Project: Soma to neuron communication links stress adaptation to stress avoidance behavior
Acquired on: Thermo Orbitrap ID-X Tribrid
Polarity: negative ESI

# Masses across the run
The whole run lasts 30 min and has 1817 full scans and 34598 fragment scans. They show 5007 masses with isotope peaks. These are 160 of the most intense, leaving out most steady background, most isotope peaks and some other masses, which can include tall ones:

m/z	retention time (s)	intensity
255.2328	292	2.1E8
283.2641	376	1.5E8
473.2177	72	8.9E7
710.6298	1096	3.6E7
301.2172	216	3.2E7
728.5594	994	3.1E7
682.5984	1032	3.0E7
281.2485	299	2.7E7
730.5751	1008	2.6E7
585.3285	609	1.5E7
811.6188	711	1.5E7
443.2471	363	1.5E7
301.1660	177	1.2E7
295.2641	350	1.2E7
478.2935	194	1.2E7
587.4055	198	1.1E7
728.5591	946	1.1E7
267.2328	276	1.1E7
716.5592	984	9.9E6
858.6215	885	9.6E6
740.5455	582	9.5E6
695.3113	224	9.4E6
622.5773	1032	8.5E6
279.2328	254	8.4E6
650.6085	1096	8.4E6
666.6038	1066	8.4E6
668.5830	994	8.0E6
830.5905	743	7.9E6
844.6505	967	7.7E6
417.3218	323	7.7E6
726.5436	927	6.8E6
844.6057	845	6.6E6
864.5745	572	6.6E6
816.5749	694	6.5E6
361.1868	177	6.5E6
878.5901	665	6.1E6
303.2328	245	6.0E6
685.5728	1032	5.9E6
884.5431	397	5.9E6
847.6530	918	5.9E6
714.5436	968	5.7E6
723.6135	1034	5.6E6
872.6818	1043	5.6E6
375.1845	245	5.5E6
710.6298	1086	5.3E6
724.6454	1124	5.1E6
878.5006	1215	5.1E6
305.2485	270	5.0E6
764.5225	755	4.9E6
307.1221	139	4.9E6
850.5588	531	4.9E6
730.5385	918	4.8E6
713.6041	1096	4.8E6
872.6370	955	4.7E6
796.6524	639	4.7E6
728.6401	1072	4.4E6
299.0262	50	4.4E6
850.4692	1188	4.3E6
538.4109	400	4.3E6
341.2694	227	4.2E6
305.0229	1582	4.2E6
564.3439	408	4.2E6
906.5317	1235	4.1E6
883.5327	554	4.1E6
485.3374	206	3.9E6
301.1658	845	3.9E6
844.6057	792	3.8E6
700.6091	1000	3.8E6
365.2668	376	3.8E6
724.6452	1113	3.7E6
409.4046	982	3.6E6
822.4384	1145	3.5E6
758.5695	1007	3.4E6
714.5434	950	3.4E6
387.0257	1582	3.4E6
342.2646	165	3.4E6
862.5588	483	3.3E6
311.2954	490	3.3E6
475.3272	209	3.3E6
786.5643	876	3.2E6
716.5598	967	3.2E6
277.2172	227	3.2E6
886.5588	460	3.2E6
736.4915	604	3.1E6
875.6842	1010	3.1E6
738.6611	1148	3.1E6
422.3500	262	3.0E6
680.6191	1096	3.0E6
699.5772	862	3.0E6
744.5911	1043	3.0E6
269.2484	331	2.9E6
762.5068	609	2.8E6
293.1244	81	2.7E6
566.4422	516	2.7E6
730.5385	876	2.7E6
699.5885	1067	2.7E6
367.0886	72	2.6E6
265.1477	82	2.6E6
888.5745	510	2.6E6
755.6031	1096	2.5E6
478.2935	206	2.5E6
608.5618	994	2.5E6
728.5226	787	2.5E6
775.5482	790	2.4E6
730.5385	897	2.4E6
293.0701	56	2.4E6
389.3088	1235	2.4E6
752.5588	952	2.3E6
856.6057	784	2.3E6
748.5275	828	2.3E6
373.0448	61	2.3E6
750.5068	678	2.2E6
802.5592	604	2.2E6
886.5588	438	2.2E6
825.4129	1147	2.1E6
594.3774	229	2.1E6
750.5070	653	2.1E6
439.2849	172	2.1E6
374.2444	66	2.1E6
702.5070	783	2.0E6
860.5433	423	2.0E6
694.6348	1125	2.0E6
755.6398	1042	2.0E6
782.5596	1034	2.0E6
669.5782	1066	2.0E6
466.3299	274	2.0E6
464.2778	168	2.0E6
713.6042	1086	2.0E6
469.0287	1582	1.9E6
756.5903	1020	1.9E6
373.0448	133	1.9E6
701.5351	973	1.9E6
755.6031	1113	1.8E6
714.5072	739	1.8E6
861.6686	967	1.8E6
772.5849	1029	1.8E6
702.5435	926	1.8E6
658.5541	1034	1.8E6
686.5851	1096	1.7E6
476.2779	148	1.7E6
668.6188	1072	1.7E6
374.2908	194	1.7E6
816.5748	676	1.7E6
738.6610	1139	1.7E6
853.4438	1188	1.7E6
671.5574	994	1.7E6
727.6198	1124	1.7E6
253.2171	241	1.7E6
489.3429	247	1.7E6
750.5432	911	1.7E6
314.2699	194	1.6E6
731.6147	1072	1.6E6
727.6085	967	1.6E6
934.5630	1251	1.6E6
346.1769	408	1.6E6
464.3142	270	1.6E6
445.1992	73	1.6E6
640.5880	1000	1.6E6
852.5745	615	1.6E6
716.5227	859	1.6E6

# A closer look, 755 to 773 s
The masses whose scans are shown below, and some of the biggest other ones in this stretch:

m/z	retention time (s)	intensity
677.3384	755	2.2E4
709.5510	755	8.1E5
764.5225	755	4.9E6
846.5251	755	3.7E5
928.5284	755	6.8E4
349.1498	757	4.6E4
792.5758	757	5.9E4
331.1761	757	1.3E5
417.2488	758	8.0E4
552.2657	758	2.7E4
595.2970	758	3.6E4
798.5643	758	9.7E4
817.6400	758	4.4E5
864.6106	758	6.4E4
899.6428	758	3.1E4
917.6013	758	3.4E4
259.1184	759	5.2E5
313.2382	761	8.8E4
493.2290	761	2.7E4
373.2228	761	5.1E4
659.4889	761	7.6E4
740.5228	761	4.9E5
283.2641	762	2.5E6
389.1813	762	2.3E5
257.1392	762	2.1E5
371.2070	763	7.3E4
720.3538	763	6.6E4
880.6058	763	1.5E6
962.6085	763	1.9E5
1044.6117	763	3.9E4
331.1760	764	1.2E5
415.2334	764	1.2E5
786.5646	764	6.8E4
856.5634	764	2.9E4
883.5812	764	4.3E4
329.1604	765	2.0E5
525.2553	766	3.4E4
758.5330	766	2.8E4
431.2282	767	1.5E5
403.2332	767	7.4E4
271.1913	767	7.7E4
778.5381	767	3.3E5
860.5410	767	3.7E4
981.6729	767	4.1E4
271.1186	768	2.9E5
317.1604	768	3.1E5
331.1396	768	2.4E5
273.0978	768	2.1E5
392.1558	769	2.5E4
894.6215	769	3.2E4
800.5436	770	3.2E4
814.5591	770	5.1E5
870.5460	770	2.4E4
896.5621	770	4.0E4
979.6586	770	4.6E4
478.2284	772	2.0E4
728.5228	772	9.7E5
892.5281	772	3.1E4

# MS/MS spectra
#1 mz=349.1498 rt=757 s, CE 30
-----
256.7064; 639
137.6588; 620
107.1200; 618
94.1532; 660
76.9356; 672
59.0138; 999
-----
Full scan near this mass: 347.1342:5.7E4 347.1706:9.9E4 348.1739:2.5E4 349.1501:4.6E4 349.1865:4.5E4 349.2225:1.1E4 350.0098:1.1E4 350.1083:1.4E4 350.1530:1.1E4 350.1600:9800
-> Best ion formula, uncertain: C15H25O9-. Much of the strong signal is not assigned to this ion. The spectrum may be mixed.

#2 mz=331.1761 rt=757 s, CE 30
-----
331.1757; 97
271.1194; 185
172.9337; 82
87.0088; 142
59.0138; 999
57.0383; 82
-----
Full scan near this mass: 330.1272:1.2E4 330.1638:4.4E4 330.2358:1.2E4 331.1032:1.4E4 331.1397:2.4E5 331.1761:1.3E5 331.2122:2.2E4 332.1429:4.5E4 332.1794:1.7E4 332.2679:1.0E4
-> The ion is C16H27O7-. Confidence 0.98.
Peak assignments: 59.0138: C2H3O2-; 87.0088: C3H3O3-; 271.1194: C13H19O6- (loss of C3H8O); 331.1757: C16H27O7- (precursor)

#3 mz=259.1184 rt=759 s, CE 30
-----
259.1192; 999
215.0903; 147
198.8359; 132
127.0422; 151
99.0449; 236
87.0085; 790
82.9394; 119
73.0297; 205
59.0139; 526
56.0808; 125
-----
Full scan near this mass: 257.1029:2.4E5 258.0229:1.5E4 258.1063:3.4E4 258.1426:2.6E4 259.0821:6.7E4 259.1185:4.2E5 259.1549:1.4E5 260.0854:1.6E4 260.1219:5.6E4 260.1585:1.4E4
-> The ion is C12H19O6-. Confidence 0.99.
Peak assignments: 59.0139: C2H3O2-; 73.0297: C3H5O2-; 87.0085: C3H3O3-; 99.0449: C5H7O2-; 259.1192: C12H19O6- (precursor)

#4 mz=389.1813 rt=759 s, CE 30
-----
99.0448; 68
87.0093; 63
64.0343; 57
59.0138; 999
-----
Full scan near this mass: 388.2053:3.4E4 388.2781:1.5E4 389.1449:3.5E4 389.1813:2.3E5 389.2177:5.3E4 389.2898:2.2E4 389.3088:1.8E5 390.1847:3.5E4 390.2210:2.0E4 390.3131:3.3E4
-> The ion is C18H29O9-. Confidence 0.98.
Peak assignments: 59.0138: C2H3O2-; 87.0093: C3H3O3-; 99.0448: C5H7O2-

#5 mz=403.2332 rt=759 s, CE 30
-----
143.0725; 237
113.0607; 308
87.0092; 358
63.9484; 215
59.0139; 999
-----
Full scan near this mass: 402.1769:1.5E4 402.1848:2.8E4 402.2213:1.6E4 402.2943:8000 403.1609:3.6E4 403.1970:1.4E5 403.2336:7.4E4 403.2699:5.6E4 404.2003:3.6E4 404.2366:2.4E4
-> The ion is C20H35O8-. Confidence 0.94.
Peak assignments: 59.0139: C2H3O2-; 87.0092: C3H3O3-; 113.0607: C6H9O2-

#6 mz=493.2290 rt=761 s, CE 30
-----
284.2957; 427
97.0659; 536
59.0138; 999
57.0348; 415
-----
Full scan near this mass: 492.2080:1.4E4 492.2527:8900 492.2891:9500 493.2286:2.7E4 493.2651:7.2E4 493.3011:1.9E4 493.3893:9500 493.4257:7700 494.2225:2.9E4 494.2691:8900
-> The ion is C22H37O12-. This ion alone may not settle the call. Confidence 0.93.
Peak assignments: 57.0348: C3H5O-; 59.0138: C2H3O2-; 97.0659: C6H9O-

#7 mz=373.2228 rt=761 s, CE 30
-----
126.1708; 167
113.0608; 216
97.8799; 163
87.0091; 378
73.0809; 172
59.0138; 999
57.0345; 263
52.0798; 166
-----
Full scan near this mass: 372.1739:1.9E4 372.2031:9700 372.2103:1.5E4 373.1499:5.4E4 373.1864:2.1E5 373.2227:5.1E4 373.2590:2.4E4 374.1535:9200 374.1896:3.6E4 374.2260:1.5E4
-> The ion is C19H33O7-. Confidence 0.96.
Peak assignments: 57.0345: C3H5O-; 59.0138: C2H3O2-; 87.0091: C3H3O3-; 113.0608: C6H9O2-

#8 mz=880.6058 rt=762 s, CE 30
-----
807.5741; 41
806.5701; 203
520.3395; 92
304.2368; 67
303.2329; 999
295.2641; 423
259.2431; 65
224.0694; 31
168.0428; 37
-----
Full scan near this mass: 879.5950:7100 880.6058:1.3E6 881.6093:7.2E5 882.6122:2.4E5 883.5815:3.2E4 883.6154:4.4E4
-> [M+CH3COO]- of PC 19:1_20:4, C47H84NO8P (rule-based lipid annotation).
Peak assignments: 259.2431: C19H31-; 295.2641: C19H35O2-; 303.2329: C20H31O2-; 520.3395: C26H51NO7P-; 806.5701: C46H81NO8P- (loss of C3H6O2)

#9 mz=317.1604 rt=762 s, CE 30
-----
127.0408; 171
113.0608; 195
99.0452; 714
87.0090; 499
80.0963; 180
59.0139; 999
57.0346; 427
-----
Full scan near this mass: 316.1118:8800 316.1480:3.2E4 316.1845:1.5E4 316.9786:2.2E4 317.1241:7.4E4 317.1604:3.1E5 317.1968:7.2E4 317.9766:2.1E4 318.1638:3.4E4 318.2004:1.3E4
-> The ion is C15H25O7-. Confidence 0.92.
Peak assignments: 57.0346: C3H5O-; 59.0139: C2H3O2-; 87.0090: C3H3O3-; 99.0452: C5H7O2-; 113.0608: C6H9O2-; 127.0408: C6H7O3-

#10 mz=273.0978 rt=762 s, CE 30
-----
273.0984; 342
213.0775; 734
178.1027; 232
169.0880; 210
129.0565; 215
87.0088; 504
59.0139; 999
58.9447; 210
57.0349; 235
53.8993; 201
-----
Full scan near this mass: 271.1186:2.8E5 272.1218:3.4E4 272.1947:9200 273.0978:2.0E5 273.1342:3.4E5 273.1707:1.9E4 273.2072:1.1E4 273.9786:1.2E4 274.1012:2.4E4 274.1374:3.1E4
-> The ion is C12H17O7-. Confidence 0.99.
Peak assignments: 57.0349: C3H5O-; 59.0139: C2H3O2-; 87.0088: C3H3O3-; 129.0565: C6H9O3-; 169.0880: C9H13O3-; 213.0775: C10H13O5- (loss of C2H4O2); 273.0984: C12H17O7- (precursor)

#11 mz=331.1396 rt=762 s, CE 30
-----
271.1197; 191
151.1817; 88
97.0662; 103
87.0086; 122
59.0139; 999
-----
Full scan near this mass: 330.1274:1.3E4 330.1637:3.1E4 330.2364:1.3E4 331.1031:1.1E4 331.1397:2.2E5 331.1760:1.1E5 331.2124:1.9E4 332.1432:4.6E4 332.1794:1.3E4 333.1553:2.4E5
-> The ion is C15H23O8-. Confidence 0.99.
Peak assignments: 59.0139: C2H3O2-; 87.0086: C3H3O3-; 97.0662: C6H9O-

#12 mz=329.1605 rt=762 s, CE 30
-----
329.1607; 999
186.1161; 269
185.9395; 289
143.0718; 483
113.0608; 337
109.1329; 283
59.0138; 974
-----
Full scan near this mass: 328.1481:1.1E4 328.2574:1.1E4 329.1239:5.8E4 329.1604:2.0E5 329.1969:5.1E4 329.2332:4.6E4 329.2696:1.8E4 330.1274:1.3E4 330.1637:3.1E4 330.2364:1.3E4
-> The ion is C16H25O7-. Confidence 0.96.
Peak assignments: 59.0138: C2H3O2-; 113.0608: C6H9O2-; 143.0718: C7H11O3-; 329.1607: C16H25O7- (precursor)

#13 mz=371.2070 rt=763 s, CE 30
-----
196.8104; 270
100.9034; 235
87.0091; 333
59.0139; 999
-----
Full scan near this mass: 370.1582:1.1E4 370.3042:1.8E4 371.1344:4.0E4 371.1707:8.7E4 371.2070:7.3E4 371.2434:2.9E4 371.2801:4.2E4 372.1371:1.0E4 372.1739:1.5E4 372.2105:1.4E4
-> The ion is C19H31O7-. Confidence 0.98.
Peak assignments: 59.0139: C2H3O2-; 87.0091: C3H3O3-

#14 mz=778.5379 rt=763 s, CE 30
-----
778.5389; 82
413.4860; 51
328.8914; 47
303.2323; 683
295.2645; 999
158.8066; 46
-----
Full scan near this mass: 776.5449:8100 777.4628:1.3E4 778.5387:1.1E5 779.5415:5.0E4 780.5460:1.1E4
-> C44H77NO8P-; most likely C44H78NO8P as [M-H]-. No structure assigned. Confidence 0.93. Class: Glycerophospholipids.
Peak assignments: 295.2645: C19H35O2-; 303.2323: C20H31O2-; 778.5389: C44H77NO8P- (precursor)

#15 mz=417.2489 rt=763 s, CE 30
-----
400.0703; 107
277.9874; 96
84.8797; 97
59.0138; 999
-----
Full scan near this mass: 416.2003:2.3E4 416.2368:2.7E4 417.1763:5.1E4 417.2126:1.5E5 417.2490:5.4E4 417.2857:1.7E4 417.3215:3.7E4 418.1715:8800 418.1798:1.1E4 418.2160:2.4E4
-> The ion is C21H37O8-. Confidence 0.91.
Peak assignments: 59.0138: C2H3O2-

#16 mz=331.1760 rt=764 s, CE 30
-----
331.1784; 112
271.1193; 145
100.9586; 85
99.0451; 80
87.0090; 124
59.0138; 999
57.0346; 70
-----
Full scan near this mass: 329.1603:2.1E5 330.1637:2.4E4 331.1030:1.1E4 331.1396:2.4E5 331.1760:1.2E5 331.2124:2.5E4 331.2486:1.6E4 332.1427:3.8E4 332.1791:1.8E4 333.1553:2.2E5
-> The ion is C16H27O7-. Confidence 0.98.
Peak assignments: 57.0346: C3H5O-; 59.0138: C2H3O2-; 87.0090: C3H3O3-; 99.0451: C5H7O2-; 271.1193: C13H19O6- (loss of C3H8O); 331.1784: C16H27O7- (precursor)

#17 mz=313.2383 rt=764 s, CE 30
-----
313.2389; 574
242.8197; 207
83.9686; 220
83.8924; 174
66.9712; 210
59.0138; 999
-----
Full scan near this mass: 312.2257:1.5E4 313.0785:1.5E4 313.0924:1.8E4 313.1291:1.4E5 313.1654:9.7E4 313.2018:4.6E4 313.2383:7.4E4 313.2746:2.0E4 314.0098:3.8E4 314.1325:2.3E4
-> The ion is C18H33O4-. Confidence 0.90.
Peak assignments: 59.0138: C2H3O2-; 313.2389: C18H33O4- (precursor)

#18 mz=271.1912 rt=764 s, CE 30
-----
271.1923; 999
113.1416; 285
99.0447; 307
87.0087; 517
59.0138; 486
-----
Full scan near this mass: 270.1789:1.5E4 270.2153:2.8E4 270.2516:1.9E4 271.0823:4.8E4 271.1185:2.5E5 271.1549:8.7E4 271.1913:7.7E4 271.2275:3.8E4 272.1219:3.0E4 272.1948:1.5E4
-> The ion is C15H27O4-. Confidence 0.94.
Peak assignments: 59.0138: C2H3O2-; 87.0087: C3H3O3-; 99.0447: C5H7O2-; 271.1923: C15H27O4- (precursor)

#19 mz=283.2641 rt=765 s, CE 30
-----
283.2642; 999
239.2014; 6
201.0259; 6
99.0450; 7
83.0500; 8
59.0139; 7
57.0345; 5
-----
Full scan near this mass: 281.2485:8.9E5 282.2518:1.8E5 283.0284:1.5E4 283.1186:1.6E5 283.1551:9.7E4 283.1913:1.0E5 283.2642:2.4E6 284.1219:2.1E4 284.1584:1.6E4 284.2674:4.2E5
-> The ion is C18H35O2-. May be an in-source fragment. Confidence 1.00.
Peak assignments: 57.0345: C3H5O-; 59.0139: C2H3O2-; 83.0500: C5H7O-; 99.0450: C5H7O2-; 239.2014: C15H27O2- (loss of C3H8); 283.2642: C18H35O2- (precursor)

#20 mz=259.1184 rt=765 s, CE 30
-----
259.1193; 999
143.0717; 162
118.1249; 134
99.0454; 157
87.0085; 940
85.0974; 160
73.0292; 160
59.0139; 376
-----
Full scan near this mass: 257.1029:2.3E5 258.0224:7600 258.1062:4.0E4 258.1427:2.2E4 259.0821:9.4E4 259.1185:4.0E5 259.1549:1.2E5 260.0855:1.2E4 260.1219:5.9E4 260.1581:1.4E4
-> The ion is C12H19O6-. Confidence 1.00.
Peak assignments: 59.0139: C2H3O2-; 73.0292: C3H5O2-; 87.0085: C3H3O3-; 99.0454: C5H7O2-; 143.0717: C7H11O3-; 259.1193: C12H19O6- (precursor)

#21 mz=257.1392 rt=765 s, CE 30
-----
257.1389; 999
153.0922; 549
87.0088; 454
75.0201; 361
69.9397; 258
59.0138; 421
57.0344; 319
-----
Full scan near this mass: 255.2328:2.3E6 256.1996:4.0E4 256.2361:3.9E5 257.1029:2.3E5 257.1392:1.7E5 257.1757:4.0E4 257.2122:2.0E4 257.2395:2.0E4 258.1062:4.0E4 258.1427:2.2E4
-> The ion is C13H21O5-. Confidence 0.99.
Peak assignments: 57.0344: C3H5O-; 59.0138: C2H3O2-; 87.0088: C3H3O3-; 153.0922: C9H13O2-; 257.1389: C13H21O5- (precursor)

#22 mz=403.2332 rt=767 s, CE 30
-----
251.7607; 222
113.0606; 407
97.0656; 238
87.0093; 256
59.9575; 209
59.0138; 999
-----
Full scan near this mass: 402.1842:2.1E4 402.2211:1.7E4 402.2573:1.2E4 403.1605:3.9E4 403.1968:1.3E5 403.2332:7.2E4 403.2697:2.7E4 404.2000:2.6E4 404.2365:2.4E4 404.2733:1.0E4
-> The ion is C20H35O8-. Confidence 0.98.
Peak assignments: 59.0138: C2H3O2-; 87.0093: C3H3O3-; 97.0656: C6H9O-; 113.0606: C6H9O2-

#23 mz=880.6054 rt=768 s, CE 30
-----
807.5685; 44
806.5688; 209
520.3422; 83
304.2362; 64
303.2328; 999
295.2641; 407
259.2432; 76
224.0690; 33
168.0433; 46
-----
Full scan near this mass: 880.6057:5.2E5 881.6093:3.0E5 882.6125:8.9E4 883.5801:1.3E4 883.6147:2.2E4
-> Lipid: PC 19:1_20:4 (C47H84NO8P, [M+CH3COO]-).
Peak assignments: 168.0433: C4H11NO4P-; 259.2432: C19H31-; 295.2641: C19H35O2-; 303.2328: C20H31O2-; 520.3422: C26H51NO7P-; 806.5688: C46H81NO8P- (loss of C3H6O2)

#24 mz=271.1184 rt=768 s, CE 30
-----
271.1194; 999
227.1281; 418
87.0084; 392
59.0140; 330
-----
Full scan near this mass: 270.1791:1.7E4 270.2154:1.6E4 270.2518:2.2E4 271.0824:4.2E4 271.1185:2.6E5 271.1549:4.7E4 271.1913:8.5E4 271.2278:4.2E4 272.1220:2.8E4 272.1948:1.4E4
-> The ion is C13H19O6-. Confidence 0.99.
Peak assignments: 59.0140: C2H3O2-; 87.0084: C3H3O3-; 227.1281: C12H19O4- (loss of CO2); 271.1194: C13H19O6- (precursor)

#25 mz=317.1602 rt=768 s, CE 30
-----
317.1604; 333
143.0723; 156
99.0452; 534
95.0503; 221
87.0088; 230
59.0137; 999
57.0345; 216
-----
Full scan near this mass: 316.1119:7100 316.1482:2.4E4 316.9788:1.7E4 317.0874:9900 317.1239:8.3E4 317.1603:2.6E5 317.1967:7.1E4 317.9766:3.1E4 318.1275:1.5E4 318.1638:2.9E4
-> The ion is C15H25O7-. Confidence 0.92.
Peak assignments: 57.0345: C3H5O-; 59.0137: C2H3O2-; 87.0088: C3H3O3-; 95.0503: C6H7O-; 99.0452: C5H7O2-; 143.0723: C7H11O3-; 317.1604: C15H25O7- (precursor)

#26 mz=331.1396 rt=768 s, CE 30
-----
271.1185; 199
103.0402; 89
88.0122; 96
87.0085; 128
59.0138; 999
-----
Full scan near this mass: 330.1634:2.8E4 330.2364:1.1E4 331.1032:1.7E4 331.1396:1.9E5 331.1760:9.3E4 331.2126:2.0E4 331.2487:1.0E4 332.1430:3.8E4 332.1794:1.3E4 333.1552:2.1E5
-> The ion is C15H23O8-. Confidence 0.99.
Peak assignments: 59.0138: C2H3O2-; 87.0085: C3H3O3-; 103.0402: C4H7O3-; 271.1185: C13H19O6- (loss of C2H4O2)

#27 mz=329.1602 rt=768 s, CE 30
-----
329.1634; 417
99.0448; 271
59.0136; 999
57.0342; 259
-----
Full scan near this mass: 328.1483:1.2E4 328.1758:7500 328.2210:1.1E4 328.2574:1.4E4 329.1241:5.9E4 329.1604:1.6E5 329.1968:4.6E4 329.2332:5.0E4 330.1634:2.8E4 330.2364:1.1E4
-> The ion is C16H25O7-. Confidence 0.96.
Peak assignments: 57.0342: C3H5O-; 59.0136: C2H3O2-; 99.0448: C5H7O2-; 329.1634: C16H25O7- (precursor)

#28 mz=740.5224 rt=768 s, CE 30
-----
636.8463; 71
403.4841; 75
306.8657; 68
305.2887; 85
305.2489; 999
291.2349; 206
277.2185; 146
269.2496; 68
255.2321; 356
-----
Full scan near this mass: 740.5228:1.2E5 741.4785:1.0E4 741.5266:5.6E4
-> C41H75NO8P-; most likely C41H76NO8P as [M-H]-. No structure assigned. Confidence 0.95. Class: Glycerophospholipids.
Peak assignments: 255.2321: C16H31O2-; 269.2496: C17H33O2-; 305.2489: C20H33O2-

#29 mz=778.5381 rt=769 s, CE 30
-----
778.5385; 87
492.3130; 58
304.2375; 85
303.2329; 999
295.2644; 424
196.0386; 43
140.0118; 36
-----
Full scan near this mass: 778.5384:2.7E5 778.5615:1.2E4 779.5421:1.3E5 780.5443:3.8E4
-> The fragments point to phosphatidylethanolamine: PE 19:1_20:4, C44H78NO8P, [M-H]-.
Peak assignments: 196.0386: C5H11NO5P-; 295.2644: C19H35O2-; 303.2329: C20H31O2-; 778.5385: C44H77NO8P- (precursor)

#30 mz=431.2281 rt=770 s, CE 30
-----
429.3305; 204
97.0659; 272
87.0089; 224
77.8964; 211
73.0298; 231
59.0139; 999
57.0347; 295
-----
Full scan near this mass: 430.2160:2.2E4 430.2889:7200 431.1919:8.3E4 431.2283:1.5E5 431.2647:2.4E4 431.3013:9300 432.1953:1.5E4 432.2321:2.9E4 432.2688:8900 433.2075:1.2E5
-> The ion is C21H35O9-. Confidence 1.00.
Peak assignments: 57.0347: C3H5O-; 59.0139: C2H3O2-; 73.0298: C3H5O2-; 87.0089: C3H3O3-; 97.0659: C6H9O-

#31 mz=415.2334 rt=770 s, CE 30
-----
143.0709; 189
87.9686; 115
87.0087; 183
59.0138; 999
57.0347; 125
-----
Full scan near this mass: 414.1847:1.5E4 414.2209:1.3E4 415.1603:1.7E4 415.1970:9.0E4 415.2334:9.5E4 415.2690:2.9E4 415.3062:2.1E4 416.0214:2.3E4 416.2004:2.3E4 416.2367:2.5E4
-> The ion is C21H35O8-. Confidence 0.98.
Peak assignments: 57.0347: C3H5O-; 59.0138: C2H3O2-; 87.0087: C3H3O3-; 143.0709: C7H11O3-

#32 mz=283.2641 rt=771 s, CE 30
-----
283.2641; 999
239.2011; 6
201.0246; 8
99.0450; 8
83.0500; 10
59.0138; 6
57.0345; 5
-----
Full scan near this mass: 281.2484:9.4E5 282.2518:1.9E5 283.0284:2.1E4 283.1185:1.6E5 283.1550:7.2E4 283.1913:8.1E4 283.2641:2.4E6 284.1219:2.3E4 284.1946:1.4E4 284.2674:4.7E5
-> The ion is C18H35O2-. May be an in-source fragment. Confidence 1.00.
Peak assignments: 57.0345: C3H5O-; 59.0138: C2H3O2-; 83.0500: C5H7O-; 99.0450: C5H7O2-; 239.2011: C15H27O2- (loss of C3H8); 283.2641: C18H35O2- (precursor)

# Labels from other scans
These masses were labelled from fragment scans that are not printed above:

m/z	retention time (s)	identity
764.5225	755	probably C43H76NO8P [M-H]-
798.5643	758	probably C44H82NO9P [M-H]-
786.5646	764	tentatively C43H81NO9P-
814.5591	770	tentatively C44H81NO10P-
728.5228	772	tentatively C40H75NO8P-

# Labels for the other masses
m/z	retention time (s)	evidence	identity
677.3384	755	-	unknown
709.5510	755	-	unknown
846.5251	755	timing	probably [M-H+CH3COONa]- of the molecule that gives 764.5225 (C43H76NO8P)
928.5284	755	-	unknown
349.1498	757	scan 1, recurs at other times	tentatively C15H25O9- (the spectrum may be mixed) (perhaps background, or a peak's tail)
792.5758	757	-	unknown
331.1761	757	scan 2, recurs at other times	C16H27O7- (perhaps background, or a peak's tail)
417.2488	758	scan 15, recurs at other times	C21H37O8- (perhaps background, or a peak's tail)
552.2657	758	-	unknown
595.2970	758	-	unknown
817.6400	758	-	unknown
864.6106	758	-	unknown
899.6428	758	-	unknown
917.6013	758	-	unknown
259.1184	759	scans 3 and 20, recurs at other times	C12H19O6- (perhaps background, or a peak's tail)
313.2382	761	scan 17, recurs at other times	C18H33O4- (perhaps background, or a peak's tail)
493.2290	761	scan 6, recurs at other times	probably C22H37O12- (perhaps background, or a peak's tail)
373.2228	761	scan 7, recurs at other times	C19H33O7- (perhaps background, or a peak's tail)
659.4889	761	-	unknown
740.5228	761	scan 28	probably C41H76NO8P [M-H]-
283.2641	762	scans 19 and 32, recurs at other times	C18H35O2- (perhaps background, or a peak's tail)
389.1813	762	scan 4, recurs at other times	C18H29O9- (perhaps background, or a peak's tail)
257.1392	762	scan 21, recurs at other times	C13H21O5- (perhaps background, or a peak's tail)
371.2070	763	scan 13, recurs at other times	C19H31O7- (perhaps background, or a peak's tail)
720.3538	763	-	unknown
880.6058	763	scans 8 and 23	PC 19:1_20:4, C47H84NO8P [M+CH3COO]-
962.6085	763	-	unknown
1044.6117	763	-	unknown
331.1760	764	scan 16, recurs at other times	C16H27O7- (perhaps background, or a peak's tail)
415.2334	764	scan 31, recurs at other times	C21H35O8- (perhaps background, or a peak's tail)
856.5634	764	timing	probably [M+Cl]- of the molecule that gives 880.6058 (PC 19:1_20:4)
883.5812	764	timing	probably [M+NO3]- of the molecule that gives 880.6058 (PC 19:1_20:4)
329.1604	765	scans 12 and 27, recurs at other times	C16H25O7- (perhaps background, or a peak's tail)
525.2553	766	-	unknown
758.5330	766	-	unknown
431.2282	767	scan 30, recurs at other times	C21H35O9- (perhaps background, or a peak's tail)
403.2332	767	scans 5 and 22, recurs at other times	C20H35O8- (perhaps background, or a peak's tail)
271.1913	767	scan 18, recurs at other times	C15H27O4- (perhaps background, or a peak's tail)
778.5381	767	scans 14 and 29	PE 19:1_20:4, C44H78NO8P [M-H]-
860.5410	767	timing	probably [M-H+CH3COONa]- of the molecule that gives 778.5381 (PE 19:1_20:4)
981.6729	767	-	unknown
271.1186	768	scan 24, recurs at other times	C13H19O6- (perhaps background, or a peak's tail)
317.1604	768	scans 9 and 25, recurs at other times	C15H25O7- (perhaps background, or a peak's tail)
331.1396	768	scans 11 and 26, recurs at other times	C15H23O8- (perhaps background, or a peak's tail)
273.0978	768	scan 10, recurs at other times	C12H17O7- (perhaps background, or a peak's tail)
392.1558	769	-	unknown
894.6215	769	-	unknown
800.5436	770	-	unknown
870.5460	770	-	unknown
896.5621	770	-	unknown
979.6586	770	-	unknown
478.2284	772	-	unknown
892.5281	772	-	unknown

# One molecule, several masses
- At 755 s, 2 masses probably come from one molecule, C43H76NO8P: 764.5225 [M-H]- and 846.5251 [M-H+CH3COONa]-.
- At 763 s, 3 masses probably come from one molecule, PC 19:1_20:4 (C47H84NO8P): 880.6058 [M+CH3COO]-, 856.5634 [M+Cl]- and 883.5812 [M+NO3]-.
- At 767 s, 2 masses probably come from one molecule, PE 19:1_20:4 (C44H78NO8P): 778.5381 [M-H]- and 860.5410 [M-H+CH3COONa]-.